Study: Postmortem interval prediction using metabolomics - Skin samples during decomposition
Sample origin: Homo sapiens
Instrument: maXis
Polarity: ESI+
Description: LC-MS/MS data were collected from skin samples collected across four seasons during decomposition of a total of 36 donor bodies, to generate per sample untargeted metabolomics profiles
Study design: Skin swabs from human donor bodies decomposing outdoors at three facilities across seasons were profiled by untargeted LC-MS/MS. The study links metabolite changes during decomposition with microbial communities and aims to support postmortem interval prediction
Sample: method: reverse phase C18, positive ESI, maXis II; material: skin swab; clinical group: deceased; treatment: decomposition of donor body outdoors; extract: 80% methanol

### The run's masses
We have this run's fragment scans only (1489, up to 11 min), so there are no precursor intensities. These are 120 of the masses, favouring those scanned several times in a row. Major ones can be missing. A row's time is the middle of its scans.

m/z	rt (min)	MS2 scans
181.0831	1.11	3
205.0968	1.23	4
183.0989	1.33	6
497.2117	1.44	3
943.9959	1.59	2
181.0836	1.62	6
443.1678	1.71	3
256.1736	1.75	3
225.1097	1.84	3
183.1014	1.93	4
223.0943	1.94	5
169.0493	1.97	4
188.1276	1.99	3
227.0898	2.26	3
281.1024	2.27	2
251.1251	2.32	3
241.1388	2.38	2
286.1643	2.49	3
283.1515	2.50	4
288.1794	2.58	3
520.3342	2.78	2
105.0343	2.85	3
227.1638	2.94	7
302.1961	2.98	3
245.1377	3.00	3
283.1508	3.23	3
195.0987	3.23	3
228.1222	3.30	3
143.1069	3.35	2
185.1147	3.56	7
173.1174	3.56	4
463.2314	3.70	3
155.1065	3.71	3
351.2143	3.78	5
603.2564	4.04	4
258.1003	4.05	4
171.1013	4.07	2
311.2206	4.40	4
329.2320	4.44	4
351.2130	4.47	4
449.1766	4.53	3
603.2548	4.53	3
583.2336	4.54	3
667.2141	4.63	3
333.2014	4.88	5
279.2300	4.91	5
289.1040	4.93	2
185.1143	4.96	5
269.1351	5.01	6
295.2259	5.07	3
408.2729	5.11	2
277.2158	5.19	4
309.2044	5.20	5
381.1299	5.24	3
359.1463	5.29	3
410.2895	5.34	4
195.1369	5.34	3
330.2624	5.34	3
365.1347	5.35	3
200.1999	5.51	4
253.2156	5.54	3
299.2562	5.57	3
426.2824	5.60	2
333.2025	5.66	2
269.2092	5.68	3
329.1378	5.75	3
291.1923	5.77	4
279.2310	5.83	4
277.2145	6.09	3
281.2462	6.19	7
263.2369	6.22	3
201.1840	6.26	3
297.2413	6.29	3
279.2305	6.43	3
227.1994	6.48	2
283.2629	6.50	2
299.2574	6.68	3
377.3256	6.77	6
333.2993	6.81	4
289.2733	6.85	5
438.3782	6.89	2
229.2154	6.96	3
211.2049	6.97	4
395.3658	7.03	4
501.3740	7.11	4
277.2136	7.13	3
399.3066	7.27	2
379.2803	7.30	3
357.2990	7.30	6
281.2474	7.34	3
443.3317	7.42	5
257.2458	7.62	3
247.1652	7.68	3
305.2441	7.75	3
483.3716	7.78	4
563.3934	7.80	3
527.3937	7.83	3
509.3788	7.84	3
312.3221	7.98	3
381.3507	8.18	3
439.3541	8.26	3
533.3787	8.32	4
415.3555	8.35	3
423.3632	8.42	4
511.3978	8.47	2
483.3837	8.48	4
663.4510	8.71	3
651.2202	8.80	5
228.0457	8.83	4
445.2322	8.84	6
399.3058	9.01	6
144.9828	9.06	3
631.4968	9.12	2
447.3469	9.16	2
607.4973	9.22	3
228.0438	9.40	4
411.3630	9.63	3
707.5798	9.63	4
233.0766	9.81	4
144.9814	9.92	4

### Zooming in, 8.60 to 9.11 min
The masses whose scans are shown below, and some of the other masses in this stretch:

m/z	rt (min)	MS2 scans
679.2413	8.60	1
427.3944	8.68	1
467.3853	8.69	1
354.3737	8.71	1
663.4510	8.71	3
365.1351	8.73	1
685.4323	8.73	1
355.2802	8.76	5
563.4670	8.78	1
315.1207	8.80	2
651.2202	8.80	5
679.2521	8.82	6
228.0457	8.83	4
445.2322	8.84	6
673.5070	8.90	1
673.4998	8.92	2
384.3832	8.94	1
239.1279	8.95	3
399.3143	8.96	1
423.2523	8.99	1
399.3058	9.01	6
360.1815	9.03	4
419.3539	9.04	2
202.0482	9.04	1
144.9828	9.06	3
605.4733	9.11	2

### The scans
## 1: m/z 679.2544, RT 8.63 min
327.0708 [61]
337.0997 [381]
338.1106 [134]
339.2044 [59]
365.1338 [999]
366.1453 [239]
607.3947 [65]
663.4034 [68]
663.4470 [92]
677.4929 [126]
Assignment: Ranked ion formulas (unconfirmed): C33H43O15+ 0.20.

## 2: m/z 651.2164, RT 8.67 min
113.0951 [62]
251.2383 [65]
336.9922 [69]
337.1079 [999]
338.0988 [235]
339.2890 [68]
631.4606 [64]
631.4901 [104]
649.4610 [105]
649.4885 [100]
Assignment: Composition C36H36NaO10+; not identified further. This scan alone may not settle the call.
Annotated peaks: 113.0951 C7H13O+

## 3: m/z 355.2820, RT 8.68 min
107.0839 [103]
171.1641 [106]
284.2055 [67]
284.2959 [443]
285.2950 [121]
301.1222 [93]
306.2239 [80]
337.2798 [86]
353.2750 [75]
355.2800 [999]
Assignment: Ion formula probably C21H39O4+. This scan alone may not settle the call.

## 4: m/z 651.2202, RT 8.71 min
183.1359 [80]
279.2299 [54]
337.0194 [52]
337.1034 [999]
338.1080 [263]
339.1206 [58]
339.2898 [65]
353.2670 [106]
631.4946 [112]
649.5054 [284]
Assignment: Composition C36H36NaO10+; not identified further. This scan alone may not settle the call.
Annotated peaks: 183.1359 C9H20NaO2+

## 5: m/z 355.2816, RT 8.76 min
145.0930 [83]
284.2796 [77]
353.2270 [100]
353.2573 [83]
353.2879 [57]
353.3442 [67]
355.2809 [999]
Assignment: Ion formula probably C21H39O4+. This scan alone may not settle the call.

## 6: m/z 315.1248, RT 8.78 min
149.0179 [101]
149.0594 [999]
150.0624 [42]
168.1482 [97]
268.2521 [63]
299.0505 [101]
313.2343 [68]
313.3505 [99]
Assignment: Likely Diethylene glycol dibenzoate, O=C(OCCOCCOC(=O)c1ccccc1)c1ccccc1 (C18H18O5, [M+H]+). This scan alone may not settle the call.
Annotated peaks: 149.0594 C9H9O2+
Possible structures for C18H18O5 [M+H]+ (probability): Diethylene glycol dibenzoate, O=C(OCCOCCOC(=O)c1ccccc1)c1ccccc1, p=76% | other, p=24%

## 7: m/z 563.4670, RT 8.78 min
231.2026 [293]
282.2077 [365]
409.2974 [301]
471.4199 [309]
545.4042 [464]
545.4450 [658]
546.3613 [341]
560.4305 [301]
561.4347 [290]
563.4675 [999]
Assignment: Ion formula probably C35H63O5+. Another ion of the same compound would help confirm this. Much of the strong signal is not assigned to this ion.

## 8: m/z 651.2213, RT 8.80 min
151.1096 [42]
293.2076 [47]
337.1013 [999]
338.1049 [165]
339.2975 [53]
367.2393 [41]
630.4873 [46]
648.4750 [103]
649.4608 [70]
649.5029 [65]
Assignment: Ion formula probably C36H36NaO10+. This scan alone may not settle the call.
Annotated peaks: 151.1096 C8H16NaO+

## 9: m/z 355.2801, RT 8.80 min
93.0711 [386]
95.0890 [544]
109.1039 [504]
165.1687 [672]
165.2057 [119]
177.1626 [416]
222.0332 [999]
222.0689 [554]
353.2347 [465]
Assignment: Ion formula probably C21H39O4+. This scan alone may not settle the call.

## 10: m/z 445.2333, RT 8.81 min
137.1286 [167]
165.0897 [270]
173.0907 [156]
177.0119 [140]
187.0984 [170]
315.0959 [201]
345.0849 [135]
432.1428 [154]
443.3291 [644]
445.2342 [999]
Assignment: Ion formula probably C20H39NaO7P+. Another ion of the same compound would help confirm this.

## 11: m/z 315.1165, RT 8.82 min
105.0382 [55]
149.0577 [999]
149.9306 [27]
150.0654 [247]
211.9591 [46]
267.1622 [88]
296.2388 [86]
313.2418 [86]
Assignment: [M+Na]+ of C16H20O5; best candidate, uncertain: 2-[2-(2-prop-2-ynoxyethoxy)ethoxy]ethyl benzoate, C#CCOCCOCCOCCOC(=O)c1ccccc1. This scan alone may not settle the call.
Annotated peaks: 149.0577 C7H10NaO2+
Possible structures for C16H20O5 [M+Na]+ (probability): 2-[2-(2-prop-2-ynoxyethoxy)ethoxy]ethyl benzoate, C#CCOCCOCCOCCOC(=O)c1ccccc1, p=65% | other, p=35%

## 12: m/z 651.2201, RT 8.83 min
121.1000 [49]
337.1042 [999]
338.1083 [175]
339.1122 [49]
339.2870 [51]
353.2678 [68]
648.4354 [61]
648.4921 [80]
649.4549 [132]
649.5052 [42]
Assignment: Composition C36H36NaO10+; not identified further. This scan alone may not settle the call.

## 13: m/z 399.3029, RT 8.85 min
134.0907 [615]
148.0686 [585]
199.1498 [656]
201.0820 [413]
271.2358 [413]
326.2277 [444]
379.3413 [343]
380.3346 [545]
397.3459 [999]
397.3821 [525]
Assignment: Ion formula probably C28H40Na+. Another ion of the same compound would help confirm this.

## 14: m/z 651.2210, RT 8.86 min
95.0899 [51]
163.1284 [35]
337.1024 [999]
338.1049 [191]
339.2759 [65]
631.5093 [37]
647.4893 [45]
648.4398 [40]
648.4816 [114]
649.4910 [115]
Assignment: Composition C36H36NaO10+; not identified further. This scan alone may not settle the call.

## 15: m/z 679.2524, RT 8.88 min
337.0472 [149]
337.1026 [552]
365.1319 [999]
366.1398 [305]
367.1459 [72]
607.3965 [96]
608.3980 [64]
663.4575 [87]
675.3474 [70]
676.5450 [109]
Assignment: Ranked ion formulas (unconfirmed): C40H39O10+ 0.18.

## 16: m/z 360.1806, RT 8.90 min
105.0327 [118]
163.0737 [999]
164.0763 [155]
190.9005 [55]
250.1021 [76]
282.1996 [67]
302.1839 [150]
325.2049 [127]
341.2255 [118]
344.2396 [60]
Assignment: Ion formula probably C20H26NO5+.
Annotated peaks: 105.0327 C7H5O+ | 163.0737 C10H11O2+

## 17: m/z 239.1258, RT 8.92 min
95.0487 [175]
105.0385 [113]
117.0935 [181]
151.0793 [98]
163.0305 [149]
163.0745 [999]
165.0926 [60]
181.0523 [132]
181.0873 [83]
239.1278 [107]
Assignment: Likely formula C13H18O4 ([M+H]+, ion C13H19O4+). Likely class: Benzene and substituted derivatives.
Annotated peaks: 95.0487 C6H7O+ | 163.0745 C10H11O2+ loss of C3H8O2 | 165.0926 C10H13O2+ loss of C3H6O2 | 181.0873 C10H13O3+ loss of C3H6O | 239.1278 C13H19O4+ precursor
Possible structures for C13H18O4 [M+H]+ (probability): 1-(2-hydroxypropoxy)propan-2-yl benzoate, CC(O)COCC(C)OC(=O)c1ccccc1, p=36% | 1-(1-hydroxypropan-2-yloxy)propan-2-yl benzoate, CC(CO)OCC(C)OC(=O)c1ccccc1, p=7% | other, p=57%

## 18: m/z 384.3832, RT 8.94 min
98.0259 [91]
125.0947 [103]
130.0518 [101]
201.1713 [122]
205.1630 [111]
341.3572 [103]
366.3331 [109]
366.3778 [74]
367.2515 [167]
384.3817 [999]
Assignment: Ion formula probably C24H50NO2+.

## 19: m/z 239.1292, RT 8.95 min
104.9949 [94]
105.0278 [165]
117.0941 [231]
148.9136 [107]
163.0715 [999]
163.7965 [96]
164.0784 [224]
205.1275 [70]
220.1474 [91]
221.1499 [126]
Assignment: Ion formula probably C13H19O4+. This scan alone may not settle the call. Much of the strong signal is not assigned to this ion.

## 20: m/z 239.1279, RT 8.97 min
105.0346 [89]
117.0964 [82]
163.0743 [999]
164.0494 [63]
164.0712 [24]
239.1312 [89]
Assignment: Likely formula C13H18O4 ([M+H]+, ion C13H19O4+). This scan alone may not settle the call.
Annotated peaks: 105.0346 C7H5O+ | 163.0743 C10H11O2+ loss of C3H8O2

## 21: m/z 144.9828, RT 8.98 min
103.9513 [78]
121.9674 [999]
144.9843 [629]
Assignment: Ion formula probably C5H2N2NaS+. This scan alone may not settle the call. Much of the strong signal is not assigned to this ion.

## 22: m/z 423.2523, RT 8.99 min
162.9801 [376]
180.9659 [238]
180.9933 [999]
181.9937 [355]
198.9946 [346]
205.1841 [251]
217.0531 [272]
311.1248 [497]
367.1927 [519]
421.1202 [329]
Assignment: Ion formula probably C20H40O7P+. This scan alone may not settle the call. Much of the strong signal is not assigned to this ion.

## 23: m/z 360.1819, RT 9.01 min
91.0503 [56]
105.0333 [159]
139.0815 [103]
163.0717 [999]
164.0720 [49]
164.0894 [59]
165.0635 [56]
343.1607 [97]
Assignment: Ion formula probably C20H26NO5+. This scan alone may not settle the call. Much of the strong signal is not assigned to this ion.

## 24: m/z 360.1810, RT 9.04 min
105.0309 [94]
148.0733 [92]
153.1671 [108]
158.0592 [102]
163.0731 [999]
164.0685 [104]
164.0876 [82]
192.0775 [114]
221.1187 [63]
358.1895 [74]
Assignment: Composition C20H26NO5+; not identified further. This scan alone may not settle the call. Much of the strong signal is not assigned to this ion.

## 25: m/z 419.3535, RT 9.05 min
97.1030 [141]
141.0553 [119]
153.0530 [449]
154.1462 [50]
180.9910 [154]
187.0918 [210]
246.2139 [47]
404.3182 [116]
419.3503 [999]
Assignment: Likely formula C27H46O3 ([M+H]+, ion C27H47O3+). This scan alone may not settle the call.
Annotated peaks: 97.1030 C7H13+ | 141.0553 C7H9O3+ | 153.0530 C8H9O3+ | 419.3503 C27H47O3+ precursor
Possible structures for C27H46O3 [M+H]+ (probability): CCCCCCCCCCCCCCCCCCCCC1=CC(=O)C=C(OC)C1=O (in silico), p=7% | COc1c(O)cc(O)cc1CCC(C)CCCC(C)CCCC(C)CCC=C(C)C, p=3% | other, p=90%

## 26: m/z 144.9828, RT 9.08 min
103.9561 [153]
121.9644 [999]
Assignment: Ion formula probably C5H2N2NaS+. This scan alone may not settle the call. Much of the strong signal is not assigned to this ion.

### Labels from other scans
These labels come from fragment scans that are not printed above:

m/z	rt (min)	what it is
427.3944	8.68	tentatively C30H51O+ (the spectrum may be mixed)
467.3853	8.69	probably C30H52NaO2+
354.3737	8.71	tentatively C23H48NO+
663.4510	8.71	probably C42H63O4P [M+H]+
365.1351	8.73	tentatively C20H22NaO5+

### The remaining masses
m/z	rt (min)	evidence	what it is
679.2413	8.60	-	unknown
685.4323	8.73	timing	probably [M+Na]+ of the molecule that gives 663.4510 (C42H63O4P)
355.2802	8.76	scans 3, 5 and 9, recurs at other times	tentatively C21H39O4+ (perhaps background, or a peak's tail)
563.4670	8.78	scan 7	tentatively C35H63O5+ (the spectrum may be mixed)
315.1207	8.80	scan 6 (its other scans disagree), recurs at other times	likely Diethylene glycol dibenzoate, C18H18O5 [M+H]+, usually a lab contaminant (perhaps background, or a peak's tail)
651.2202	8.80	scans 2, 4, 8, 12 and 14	probably C36H36NaO10+
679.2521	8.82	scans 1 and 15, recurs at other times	unknown (perhaps background, or a peak's tail)
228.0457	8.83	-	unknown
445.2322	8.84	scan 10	tentatively C20H39NaO7P+
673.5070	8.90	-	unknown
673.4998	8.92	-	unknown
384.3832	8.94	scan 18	tentatively C24H50NO2+
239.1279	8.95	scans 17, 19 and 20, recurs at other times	probably C13H18O4 [M+H]+ (perhaps background, or a peak's tail)
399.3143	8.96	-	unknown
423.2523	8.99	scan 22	tentatively C20H40O7P+ (the spectrum may be mixed)
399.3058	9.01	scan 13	tentatively C28H40Na+
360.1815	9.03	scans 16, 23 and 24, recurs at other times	tentatively C20H26NO5+ (perhaps background, or a peak's tail)
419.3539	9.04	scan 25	probably C27H46O3 [M+H]+
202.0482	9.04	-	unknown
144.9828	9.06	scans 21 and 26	tentatively C5H2N2NaS+ (the spectrum may be mixed)
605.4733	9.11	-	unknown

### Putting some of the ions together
- At 8.71 min, 2 masses probably come from one molecule, C42H63O4P: 663.4510 [M+H]+ and 685.4323 [M+Na]+.